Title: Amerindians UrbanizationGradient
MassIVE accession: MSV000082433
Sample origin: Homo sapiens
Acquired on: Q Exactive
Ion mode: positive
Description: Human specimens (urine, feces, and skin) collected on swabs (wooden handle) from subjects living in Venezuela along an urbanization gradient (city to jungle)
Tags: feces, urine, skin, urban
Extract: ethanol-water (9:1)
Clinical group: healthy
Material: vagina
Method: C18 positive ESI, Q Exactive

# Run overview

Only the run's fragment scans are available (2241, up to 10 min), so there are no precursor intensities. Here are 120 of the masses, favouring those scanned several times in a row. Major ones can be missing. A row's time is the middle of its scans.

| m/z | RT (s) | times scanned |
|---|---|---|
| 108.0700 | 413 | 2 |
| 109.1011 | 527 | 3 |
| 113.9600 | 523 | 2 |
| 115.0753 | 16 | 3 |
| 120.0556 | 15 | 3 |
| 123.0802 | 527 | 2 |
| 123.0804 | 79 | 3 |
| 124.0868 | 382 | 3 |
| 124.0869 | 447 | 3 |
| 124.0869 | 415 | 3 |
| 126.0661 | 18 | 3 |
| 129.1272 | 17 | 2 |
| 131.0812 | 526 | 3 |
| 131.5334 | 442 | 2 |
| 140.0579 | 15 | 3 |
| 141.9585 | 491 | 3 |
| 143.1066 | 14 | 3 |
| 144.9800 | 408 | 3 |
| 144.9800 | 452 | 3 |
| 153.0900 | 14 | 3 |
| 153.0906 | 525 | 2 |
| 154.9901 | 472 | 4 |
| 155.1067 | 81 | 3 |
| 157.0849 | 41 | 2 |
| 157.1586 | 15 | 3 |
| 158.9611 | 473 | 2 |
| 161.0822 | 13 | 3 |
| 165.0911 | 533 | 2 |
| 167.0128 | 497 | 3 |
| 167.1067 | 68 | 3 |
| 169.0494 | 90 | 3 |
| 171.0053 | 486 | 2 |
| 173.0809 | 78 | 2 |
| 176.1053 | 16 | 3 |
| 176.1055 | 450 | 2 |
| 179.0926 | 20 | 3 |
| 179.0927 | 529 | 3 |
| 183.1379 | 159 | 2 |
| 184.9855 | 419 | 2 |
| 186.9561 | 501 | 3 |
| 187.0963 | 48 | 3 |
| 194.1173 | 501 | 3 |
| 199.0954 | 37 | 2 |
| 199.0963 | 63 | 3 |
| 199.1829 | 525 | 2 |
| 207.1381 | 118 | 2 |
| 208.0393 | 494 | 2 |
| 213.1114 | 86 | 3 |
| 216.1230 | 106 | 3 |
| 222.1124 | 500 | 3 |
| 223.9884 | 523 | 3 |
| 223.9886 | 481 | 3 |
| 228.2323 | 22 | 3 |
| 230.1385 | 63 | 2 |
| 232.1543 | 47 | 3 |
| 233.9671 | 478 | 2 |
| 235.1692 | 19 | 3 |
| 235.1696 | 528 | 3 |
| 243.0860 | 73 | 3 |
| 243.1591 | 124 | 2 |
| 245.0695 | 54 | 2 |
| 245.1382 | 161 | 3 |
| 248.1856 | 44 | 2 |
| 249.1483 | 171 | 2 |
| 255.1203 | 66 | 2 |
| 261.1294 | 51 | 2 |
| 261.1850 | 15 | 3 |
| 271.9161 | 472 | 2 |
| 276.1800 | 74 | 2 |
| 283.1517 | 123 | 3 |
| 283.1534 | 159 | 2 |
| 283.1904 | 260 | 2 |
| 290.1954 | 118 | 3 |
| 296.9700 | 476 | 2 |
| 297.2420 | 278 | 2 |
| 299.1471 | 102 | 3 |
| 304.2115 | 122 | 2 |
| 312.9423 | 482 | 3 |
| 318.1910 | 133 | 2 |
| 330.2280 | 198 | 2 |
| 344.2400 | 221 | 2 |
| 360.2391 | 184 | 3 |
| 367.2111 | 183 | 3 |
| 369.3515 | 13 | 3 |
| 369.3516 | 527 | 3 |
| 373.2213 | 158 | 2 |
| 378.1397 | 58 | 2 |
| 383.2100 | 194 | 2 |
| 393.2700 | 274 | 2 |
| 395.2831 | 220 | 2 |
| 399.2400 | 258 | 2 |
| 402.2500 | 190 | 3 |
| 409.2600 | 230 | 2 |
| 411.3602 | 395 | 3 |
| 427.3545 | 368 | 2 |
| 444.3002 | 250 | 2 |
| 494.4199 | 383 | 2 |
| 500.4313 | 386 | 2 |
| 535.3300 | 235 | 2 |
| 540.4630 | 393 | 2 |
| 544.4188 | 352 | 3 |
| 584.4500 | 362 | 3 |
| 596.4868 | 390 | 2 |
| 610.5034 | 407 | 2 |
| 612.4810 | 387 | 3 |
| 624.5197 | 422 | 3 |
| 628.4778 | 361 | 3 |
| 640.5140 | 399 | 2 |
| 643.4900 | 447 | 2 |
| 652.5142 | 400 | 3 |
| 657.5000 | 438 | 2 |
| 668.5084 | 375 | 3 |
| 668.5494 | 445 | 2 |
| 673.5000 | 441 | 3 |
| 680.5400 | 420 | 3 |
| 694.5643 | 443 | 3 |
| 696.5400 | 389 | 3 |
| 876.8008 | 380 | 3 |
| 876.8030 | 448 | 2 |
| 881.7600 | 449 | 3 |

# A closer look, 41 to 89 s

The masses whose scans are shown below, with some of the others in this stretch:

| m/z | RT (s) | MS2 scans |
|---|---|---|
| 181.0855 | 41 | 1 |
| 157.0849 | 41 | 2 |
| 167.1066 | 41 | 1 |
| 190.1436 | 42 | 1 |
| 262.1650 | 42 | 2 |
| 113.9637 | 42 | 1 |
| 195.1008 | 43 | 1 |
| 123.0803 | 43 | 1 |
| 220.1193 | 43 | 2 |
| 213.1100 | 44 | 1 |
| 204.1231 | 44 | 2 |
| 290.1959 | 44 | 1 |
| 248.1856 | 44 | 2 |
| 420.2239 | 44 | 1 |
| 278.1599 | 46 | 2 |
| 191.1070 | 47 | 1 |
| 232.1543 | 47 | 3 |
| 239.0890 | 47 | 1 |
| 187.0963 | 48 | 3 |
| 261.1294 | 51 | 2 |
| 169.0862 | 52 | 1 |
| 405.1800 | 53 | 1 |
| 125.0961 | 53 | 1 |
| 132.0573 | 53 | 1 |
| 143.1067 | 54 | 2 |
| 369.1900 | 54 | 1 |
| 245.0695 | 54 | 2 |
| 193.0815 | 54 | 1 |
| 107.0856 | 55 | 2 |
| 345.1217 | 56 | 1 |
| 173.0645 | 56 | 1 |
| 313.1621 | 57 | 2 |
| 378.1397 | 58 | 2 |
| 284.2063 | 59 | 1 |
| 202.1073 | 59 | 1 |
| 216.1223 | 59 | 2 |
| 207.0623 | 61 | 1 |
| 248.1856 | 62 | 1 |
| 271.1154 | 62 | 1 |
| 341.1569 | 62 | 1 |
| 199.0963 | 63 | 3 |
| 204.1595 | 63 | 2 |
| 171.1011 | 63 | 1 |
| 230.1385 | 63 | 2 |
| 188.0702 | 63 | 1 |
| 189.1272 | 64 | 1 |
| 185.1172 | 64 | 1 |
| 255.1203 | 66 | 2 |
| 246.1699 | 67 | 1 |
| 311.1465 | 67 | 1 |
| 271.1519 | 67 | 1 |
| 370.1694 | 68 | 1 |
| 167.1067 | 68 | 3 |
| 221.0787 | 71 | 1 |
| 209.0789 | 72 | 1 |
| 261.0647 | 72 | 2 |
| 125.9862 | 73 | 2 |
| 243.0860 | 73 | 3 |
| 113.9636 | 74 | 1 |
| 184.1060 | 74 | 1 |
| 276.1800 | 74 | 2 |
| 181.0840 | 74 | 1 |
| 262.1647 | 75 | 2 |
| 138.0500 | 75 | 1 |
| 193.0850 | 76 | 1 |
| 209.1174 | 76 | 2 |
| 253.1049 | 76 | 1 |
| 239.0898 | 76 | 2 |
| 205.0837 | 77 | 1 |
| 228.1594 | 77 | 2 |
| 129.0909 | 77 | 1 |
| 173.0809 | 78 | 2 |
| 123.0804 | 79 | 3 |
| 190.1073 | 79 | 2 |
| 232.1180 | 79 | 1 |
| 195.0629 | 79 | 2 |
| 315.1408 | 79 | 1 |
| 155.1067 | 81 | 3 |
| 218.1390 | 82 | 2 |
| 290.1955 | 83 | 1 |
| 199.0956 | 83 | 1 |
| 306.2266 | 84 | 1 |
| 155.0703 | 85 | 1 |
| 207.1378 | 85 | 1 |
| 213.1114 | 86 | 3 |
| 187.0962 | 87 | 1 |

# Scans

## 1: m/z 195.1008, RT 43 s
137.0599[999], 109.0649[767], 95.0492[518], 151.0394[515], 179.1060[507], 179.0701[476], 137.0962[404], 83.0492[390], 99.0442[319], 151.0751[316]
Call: Composition C11H15O3+; not identified further.
Peak assignments: 83.0492 C5H7O+ | 95.0492 C6H7O+ | 99.0442 C5H7O2+ | 109.0649 C7H9O+ | 137.0599 C8H9O2+ | 137.0962 C9H13O+ | 151.0394 C8H7O3+ | 151.0751 C9H11O2+ | 179.0701 C10H11O3+

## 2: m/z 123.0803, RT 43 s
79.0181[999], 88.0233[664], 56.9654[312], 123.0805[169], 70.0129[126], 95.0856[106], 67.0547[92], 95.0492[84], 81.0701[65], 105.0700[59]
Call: C8H11O+; most likely C8H10O as [M+H]+. No structure assigned.
Peak assignments: 67.0547 C5H7+ | 79.0181 C5H3O+ | 81.0701 C6H9+ | 95.0492 C6H7O+ | 95.0856 C7H11+ | 105.0700 C8H9+

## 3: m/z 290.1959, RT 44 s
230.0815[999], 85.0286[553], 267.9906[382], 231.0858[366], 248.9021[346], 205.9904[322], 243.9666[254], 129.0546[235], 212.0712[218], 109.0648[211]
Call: Lipid: CAR 7:0;O (C14H27NO5, [M+H]+). The places of the oxygens and of any double bond are not determined.
Peak assignments: 85.0286 C4H5O2+ | 109.0648 C7H9O+ | 129.0546 C6H9O3+

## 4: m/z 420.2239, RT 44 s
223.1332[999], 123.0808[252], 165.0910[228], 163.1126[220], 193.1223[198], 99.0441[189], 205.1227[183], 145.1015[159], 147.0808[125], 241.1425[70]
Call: C19H34NO9+; most likely C19H30O9 as [M+NH4]+. No structure assigned.
Peak assignments: 99.0441 C5H7O2+ | 145.1015 C11H13+ | 147.0808 C10H11O+ | 163.1126 C11H15O+ | 165.0910 C10H13O2+ | 193.1223 C12H17O2+ | 205.1227 C13H17O2+ | 223.1332 C13H19O3+ | 241.1425 C13H21O4+

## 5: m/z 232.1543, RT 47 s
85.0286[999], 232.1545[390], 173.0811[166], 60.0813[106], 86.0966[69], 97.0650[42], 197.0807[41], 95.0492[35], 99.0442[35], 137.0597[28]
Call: Lipid: CAR 4:0 (C11H21NO4, [M+H]+).
Peak assignments: 60.0813 C3H10N+ | 85.0286 C4H5O2+ | 86.0966 C5H12N+ | 97.0650 C6H9O+ | 173.0811 C8H13O4+ | 232.1545 precursor

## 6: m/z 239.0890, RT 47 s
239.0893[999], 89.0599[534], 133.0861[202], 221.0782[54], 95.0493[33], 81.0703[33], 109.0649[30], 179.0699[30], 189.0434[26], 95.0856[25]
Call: C10H16NaO5+; most likely C10H16O5 as [M+Na]+. No structure assigned.
Peak assignments: 81.0703 C6H9+ | 89.0599 C4H9O2+ | 95.0493 C6H7O+ | 95.0856 C7H11+ | 109.0649 C7H9O+ | 179.0699 C10H11O3+ | 221.0782 C10H14NaO4+ | 239.0893 precursor

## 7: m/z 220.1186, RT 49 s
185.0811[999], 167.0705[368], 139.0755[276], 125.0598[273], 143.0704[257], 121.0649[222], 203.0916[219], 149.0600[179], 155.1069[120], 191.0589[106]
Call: C9H18NO5+; most likely C9H14O5 as [M+NH4]+. No structure assigned.
Structure candidates for C9H14O5 [M+NH4]+, most likely first: 3-hydroxy-4-(6-oxooxan-2-yl)butanoic acid, O=C(O)CC(O)CC1CCCC(=O)O1 (0.04) | 4-oxononanedioic acid, O=C(O)CCCCC(=O)CCC(=O)O (0.04) | O=C(O)CCC1CCC(CC(=O)O)O1 (in silico) (0.03) | none of these (0.89)
Peak assignments: 121.0649 C8H9O+ | 125.0598 C7H9O2+ | 139.0755 C8H11O2+ | 143.0704 C7H11O3+ | 149.0600 C9H9O2+ | 167.0705 C9H11O3+ | 185.0811 C9H13O4+ | 203.0916 C9H15O5+

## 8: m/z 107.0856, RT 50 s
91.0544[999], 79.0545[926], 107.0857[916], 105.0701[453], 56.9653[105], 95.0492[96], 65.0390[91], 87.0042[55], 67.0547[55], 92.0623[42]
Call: Composition C8H11+; not identified further.
Peak assignments: 65.0390 C5H5+ | 67.0547 C5H7+ | 79.0545 C6H7+ | 91.0544 C7H7+ | 107.0857 precursor

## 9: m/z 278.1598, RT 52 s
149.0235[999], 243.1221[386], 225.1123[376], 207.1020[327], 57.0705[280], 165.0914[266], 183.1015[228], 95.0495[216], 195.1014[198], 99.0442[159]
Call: C12H24NO6+; most likely C12H20O6 as [M+NH4]+. No structure assigned.
Peak assignments: 57.0705 C4H9+ | 95.0495 C6H7O+ | 99.0442 C5H7O2+ | 149.0235 C8H5O3+ | 165.0914 C10H13O2+ | 183.1015 C10H15O3+ | 195.1014 C11H15O3+ | 207.1020 C12H15O3+ | 225.1123 C12H17O4+ | 243.1221 C12H19O5+

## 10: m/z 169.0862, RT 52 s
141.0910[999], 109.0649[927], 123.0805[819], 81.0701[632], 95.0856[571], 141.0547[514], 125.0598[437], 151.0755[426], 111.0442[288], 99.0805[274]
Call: Composition C9H13O3+; not identified further.
Peak assignments: 81.0701 C6H9+ | 95.0856 C7H11+ | 99.0805 C6H11O+ | 109.0649 C7H9O+ | 111.0442 C6H7O2+ | 125.0598 C7H9O2+ | 141.0547 C7H9O3+ | 141.0910 C8H13O2+ | 151.0755 C9H11O2+

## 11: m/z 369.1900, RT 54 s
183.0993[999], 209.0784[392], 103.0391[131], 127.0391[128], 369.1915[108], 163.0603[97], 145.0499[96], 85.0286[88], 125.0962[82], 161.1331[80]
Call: Small ions: 161.1331 C12H17+, 127.0391 C6H7O3+, 103.0391 C4H7O3+, 85.0286 C4H5O2+. No confident formula. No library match.

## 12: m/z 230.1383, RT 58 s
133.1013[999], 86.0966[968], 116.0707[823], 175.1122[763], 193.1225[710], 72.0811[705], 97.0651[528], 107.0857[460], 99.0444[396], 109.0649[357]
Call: Composition C11H20NO4+; not identified further.
Peak assignments: 97.0651 C6H9O+ | 99.0444 C5H7O2+ | 107.0857 C8H11+ | 109.0649 C7H9O+

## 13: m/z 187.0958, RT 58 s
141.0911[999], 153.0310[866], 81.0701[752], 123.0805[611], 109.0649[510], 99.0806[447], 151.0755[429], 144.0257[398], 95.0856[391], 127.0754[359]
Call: C9H15O4+; most likely C9H14O4 as [M+H]+. No structure assigned.
Peak assignments: 81.0701 C6H9+ | 95.0856 C7H11+ | 99.0806 C6H11O+ | 109.0649 C7H9O+ | 127.0754 C7H11O2+ | 141.0911 C8H13O2+ | 151.0755 C9H11O2+

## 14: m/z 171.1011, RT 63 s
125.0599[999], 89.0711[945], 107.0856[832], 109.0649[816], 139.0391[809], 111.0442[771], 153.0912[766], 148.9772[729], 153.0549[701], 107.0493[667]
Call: C9H15O3+; most likely C9H14O3 as [M+H]+. No structure assigned.
Peak assignments: 107.0493 C7H7O+ | 107.0856 C8H11+ | 109.0649 C7H9O+ | 111.0442 C6H7O2+ | 125.0599 C7H9O2+ | 153.0912 C9H13O2+

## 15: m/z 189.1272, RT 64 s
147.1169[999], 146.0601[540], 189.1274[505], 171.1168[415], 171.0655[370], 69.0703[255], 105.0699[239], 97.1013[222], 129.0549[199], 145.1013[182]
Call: Composition C13H17O+; not identified further.
Peak assignments: 69.0703 C5H9+ | 97.1013 C7H13+ | 105.0699 C8H9+ | 145.1013 C11H13+ | 147.1169 C11H15+ | 171.1168 C13H15+ | 189.1274 precursor

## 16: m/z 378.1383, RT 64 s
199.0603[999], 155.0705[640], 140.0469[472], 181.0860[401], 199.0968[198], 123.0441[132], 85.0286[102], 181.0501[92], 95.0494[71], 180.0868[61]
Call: [M+NH4]+ of C15H20O10: Glucosyringic acid, COc1cc(C(=O)O)cc(OC)c1OC1OC(CO)C(O)C(O)C1O, or an isomer much like it.
Structure candidates for C15H20O10 [M+NH4]+, most likely first: Glucosyringic acid, COc1cc(C(=O)O)cc(OC)c1OC1OC(CO)C(O)C(O)C1O (0.35) | Benzoic acid + 1O, 2MeO, O-Hex, COc1cc(C(=O)OC2OC(CO)C(O)C(O)C2O)cc(OC)c1O (0.18) | none of these (0.47)
Peak assignments: 85.0286 C4H5O2+ | 95.0494 C6H7O+ | 123.0441 C7H7O2+ | 140.0469 C7H8O3+• | 155.0705 C8H11O3+ | 180.0868 C6H14NO5+ | 181.0501 C9H9O4+ | 181.0860 C10H13O3+ | 199.0603 C9H11O5+ | 199.0968 C10H15O4+

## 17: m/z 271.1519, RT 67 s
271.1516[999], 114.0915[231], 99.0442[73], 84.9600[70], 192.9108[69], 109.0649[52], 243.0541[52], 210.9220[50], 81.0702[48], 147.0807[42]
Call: Small ions: 114.0915 C6H12NO+, 81.0702 C6H9+. No confident formula. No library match.

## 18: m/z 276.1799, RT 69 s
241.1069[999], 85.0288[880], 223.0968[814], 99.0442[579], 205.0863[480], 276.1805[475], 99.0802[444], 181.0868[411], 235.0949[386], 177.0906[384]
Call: Composition C13H26NO5+; not identified further. A better scan would help confirm this.
Peak assignments: 85.0288 C4H5O2+ | 99.0442 C5H7O2+ | 99.0802 C6H11O+ | 177.0906 C11H13O2+ | 181.0868 C10H13O3+ | 276.1805 precursor

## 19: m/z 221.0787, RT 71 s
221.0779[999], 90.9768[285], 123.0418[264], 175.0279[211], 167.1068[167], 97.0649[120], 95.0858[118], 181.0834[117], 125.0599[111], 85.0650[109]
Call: C10H14NaO4+; most likely C10H14O4 as [M+Na]+. No structure assigned. This ion alone may not settle the call.
Peak assignments: 85.0650 C5H9O+ | 95.0858 C7H11+ | 97.0649 C6H9O+ | 123.0418 C5H8NaO2+ | 125.0599 C7H9O2+ | 221.0779 precursor

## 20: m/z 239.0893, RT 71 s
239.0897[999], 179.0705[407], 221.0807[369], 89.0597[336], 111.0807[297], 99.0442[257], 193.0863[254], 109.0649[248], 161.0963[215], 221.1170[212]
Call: Small ions: 111.0807 C7H11O+, 109.0649 C7H9O+, 99.0442 C5H7O2+, 89.0597 C4H9O2+. No confident formula. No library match.

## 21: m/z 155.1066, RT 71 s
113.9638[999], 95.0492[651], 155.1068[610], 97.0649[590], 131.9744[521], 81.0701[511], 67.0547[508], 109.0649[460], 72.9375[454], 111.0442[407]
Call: C9H15O2+; most likely C9H14O2 as [M+H]+. No structure assigned.
Peak assignments: 67.0547 C5H7+ | 81.0701 C6H9+ | 95.0492 C6H7O+ | 97.0649 C6H9O+ | 109.0649 C7H9O+ | 111.0442 C6H7O2+ | 155.1068 precursor

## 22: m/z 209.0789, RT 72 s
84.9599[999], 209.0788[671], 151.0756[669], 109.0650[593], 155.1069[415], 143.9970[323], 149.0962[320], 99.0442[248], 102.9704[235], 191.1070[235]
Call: Best ion formula, uncertain: C9H14NaO4+. This ion alone may not settle the call.

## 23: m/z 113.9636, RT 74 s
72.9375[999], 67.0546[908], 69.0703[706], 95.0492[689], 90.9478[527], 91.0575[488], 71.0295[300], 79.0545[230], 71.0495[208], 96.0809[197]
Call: Likely iron adduct ion: FeC2H4NO+.

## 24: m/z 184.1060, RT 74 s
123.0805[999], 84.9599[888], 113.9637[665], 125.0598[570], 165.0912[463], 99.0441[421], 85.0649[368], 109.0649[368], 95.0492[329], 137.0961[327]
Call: Small ions: 85.0649 C5H9O+. No confident formula. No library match.

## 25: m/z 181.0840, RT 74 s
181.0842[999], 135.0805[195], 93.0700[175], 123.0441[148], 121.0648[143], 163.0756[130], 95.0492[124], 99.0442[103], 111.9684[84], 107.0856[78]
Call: Best ion formula, uncertain: C8H14NaO3+. This spectrum alone may not be enough to confirm it.
Peak assignments: 93.0700 C7H9+ | 95.0492 C6H7O+ | 99.0442 C5H7O2+ | 107.0856 C8H11+ | 121.0648 C8H9O+ | 181.0842 precursor

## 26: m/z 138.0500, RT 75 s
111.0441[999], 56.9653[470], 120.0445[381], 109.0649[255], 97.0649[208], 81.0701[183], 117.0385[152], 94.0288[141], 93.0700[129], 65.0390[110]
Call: Small ions: 93.0700 C7H9+, 65.0390 C5H5+. No confident formula. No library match.

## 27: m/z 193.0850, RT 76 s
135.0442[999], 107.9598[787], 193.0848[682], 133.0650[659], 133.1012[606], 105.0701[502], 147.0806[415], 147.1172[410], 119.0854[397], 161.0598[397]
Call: Best ion formula, uncertain: C11H13O3+. A better scan would help confirm this.
Peak assignments: 105.0701 C8H9+ | 119.0854 C9H11+ | 133.0650 C9H9O+ | 135.0442 C8H7O2+ | 147.0806 C10H11O+ | 161.0598 C10H9O2+ | 193.0848 precursor

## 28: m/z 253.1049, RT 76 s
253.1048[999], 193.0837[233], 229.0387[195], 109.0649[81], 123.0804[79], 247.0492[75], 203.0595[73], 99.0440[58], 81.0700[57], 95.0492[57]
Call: C11H18NaO5+; most likely C11H18O5 as [M+Na]+. No structure assigned. A better scan would help confirm this.
Peak assignments: 81.0700 C6H9+ | 95.0492 C6H7O+ | 99.0440 C5H7O2+ | 109.0649 C7H9O+ | 193.0837 C9H14NaO3+ | 253.1048 precursor

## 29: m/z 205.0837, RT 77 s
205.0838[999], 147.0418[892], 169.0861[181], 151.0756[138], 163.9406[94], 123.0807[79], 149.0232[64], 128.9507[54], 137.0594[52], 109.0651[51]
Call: Best ion formula, uncertain: C10H14NaO3+.
Peak assignments: 109.0651 C7H9O+ | 137.0594 C8H9O2+ | 147.0418 C7H8NaO2+ | 151.0756 C9H11O2+ | 169.0861 C9H13O3+ | 205.0838 precursor

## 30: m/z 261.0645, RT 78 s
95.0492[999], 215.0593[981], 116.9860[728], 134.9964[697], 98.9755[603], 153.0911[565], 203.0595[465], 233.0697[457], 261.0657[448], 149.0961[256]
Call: Likely calcium adduct ion: CaC9H17O6+.

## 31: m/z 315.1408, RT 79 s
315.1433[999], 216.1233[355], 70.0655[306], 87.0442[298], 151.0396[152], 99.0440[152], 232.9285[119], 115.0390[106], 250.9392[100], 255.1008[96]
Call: Small ions: 115.0390 C5H7O3+, 99.0440 C5H7O2+, 87.0442 C4H7O2+, 70.0655 C4H8N+. No confident formula. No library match.

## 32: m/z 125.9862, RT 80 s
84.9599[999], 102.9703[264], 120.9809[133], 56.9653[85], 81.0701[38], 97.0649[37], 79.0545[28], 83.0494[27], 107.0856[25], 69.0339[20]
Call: Likely calcium adduct ion: CaC3H4NO2+.

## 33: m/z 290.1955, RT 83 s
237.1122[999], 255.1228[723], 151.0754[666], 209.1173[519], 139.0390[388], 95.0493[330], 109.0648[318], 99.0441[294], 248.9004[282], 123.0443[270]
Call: Small ions: 99.0441 C5H7O2+. No confident formula. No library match.

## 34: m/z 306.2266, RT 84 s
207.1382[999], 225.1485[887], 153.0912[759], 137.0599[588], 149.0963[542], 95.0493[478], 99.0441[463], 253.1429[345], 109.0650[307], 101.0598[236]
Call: C15H32NO5+; most likely C15H28O5 as [M+NH4]+. No structure assigned. A better scan would help confirm this.
Peak assignments: 95.0493 C6H7O+ | 99.0441 C5H7O2+ | 101.0598 C5H9O2+ | 109.0650 C7H9O+ | 137.0599 C8H9O2+ | 153.0912 C9H13O2+ | 207.1382 C13H19O2+ | 225.1485 C13H21O3+

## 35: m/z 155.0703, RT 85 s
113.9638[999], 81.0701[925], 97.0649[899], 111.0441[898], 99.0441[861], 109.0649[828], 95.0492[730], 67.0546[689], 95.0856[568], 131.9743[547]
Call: Composition C8H11O3+; not identified further.
Peak assignments: 67.0546 C5H7+ | 81.0701 C6H9+ | 95.0492 C6H7O+ | 97.0649 C6H9O+ | 99.0441 C5H7O2+ | 109.0649 C7H9O+ | 111.0441 C6H7O2+

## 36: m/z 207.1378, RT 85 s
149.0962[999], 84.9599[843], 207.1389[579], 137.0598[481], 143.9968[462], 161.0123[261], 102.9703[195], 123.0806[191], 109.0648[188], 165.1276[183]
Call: Neutral losses: C2H2O to 165.1276. Small ions: 165.1276 C11H17O+, 109.0648 C7H9O+. No confident formula. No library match.

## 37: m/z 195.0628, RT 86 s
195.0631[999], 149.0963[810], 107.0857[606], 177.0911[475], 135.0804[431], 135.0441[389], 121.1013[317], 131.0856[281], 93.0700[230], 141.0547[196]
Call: Small ions: 141.0547 C7H9O3+, 93.0700 C7H9+. No confident formula. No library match.

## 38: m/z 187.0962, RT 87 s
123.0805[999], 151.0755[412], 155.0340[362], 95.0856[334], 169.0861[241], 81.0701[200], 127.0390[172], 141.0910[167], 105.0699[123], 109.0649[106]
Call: C9H15O4+; most likely C9H14O4 as [M+H]+. No structure assigned.
Peak assignments: 81.0701 C6H9+ | 95.0856 C7H11+ | 105.0699 C8H9+ | 109.0649 C7H9O+ | 127.0390 C6H7O3+ | 141.0910 C8H13O2+ | 151.0755 C9H11O2+ | 169.0861 C9H13O3+

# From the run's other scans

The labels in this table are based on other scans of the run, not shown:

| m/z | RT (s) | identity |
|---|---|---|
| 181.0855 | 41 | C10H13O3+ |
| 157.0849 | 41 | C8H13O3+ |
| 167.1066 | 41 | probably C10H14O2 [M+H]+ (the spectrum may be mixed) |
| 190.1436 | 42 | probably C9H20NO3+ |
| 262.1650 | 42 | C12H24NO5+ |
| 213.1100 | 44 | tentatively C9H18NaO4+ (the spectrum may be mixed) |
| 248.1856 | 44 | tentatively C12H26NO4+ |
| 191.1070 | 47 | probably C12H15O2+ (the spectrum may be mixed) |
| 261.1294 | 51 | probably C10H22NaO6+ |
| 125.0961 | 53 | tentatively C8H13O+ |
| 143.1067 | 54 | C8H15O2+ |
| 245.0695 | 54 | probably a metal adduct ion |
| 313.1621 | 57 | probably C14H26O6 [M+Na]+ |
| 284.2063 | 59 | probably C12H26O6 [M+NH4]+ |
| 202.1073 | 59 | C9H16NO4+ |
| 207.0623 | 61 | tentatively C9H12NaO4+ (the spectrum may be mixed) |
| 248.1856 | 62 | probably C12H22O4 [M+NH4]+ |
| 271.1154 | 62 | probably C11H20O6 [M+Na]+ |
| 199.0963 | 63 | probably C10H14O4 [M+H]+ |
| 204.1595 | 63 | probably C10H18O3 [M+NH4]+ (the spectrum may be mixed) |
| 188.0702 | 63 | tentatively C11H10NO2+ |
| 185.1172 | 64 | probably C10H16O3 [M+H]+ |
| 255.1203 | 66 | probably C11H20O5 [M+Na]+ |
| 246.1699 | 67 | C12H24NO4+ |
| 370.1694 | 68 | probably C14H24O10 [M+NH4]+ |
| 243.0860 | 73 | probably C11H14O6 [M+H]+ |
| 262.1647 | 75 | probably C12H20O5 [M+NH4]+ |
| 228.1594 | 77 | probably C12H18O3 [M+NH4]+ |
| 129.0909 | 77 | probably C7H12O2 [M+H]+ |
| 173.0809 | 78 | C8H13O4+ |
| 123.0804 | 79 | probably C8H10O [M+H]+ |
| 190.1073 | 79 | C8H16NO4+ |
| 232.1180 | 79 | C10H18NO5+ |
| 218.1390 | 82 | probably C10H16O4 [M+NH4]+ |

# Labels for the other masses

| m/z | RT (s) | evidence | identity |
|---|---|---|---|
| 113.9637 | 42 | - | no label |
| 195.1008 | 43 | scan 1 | C11H15O3+ |
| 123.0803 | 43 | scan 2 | probably C8H10O [M+H]+ |
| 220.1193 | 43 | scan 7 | probably C9H14O5 [M+NH4]+ |
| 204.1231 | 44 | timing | probably [M+NH4]+ of the molecule that gives 187.0963 (C9H14O4) |
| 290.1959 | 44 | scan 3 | CAR 7:0;O, C14H27NO5 [M+H]+ |
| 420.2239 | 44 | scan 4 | probably C19H30O9 [M+NH4]+ |
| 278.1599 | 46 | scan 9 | probably C12H20O6 [M+NH4]+ |
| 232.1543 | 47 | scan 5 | CAR 4:0, C11H21NO4 [M+H]+ |
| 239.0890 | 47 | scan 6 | probably C10H16O5 [M+Na]+ |
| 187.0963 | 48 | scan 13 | probably C9H14O4 [M+H]+ |
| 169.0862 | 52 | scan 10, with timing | probably [M+H-H2O]+ of the molecule that gives 187.0963 (C9H14O4) |
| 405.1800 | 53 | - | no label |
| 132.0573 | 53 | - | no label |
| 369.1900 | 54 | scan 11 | no label |
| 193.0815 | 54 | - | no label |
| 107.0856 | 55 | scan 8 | C8H11+ |
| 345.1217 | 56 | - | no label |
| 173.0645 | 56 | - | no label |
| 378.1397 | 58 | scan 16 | Glucosyringic acid or an isomer, C15H20O10 [M+NH4]+ |
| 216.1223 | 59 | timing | probably [M+NH4]+ of the molecule that gives 199.0963 (C10H14O4) |
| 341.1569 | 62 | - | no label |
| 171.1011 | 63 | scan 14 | probably C9H14O3 [M+H]+ |
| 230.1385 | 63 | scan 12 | C11H20NO4+ |
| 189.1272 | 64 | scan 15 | C13H17O+ |
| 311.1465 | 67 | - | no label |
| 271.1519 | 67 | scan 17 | no label |
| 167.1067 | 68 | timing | probably [M+H-H2O]+ of the molecule that gives 185.1172 (C10H16O3) |
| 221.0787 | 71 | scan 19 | probably C10H14O4 [M+Na]+ |
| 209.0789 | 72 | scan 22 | tentatively C9H14NaO4+ |
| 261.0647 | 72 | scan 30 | probably a calcium adduct ion |
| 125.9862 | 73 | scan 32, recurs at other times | probably a calcium adduct ion (perhaps background, or a peak's tail) |
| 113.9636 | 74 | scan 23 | probably an iron adduct ion |
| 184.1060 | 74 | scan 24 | no label |
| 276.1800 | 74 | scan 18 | probably C13H26NO5+ |
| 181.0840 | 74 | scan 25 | tentatively C8H14NaO3+ |
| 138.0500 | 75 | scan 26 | no label |
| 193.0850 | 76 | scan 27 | tentatively C11H13O3+ |
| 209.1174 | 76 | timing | probably [M+H-2H2O]+ of the molecule that gives 262.1647 (C12H20O5) |
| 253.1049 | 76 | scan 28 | probably C11H18O5 [M+Na]+ |
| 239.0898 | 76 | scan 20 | no label |
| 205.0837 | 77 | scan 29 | tentatively C10H14NaO3+ |
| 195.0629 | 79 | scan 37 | no label |
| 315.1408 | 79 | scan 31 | no label |
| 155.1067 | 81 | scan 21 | probably C9H14O2 [M+H]+ |
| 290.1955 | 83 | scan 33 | no label |
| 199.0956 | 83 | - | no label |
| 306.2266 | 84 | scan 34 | probably C15H28O5 [M+NH4]+ |
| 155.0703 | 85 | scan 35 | C8H11O3+ |
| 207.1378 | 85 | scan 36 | no label |
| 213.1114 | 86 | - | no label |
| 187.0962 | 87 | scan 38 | probably C9H14O4 [M+H]+ |

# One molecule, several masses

- At 48 s, 3 masses probably come from one molecule, C9H14O4: 187.0963 [M+H]+, 204.1231 [M+NH4]+ and 169.0862 [M+H-H2O]+.
- At 63 s, 2 masses probably come from one molecule, C10H14O4: 199.0963 [M+H]+ and 216.1223 [M+NH4]+.
- At 64 s, 2 masses probably come from one molecule, C10H16O3: 185.1172 [M+H]+ and 167.1067 [M+H-H2O]+.
- At 75 s, 2 masses probably come from one molecule, C12H20O5: 262.1647 [M+NH4]+ and 209.1174 [M+H-2H2O]+.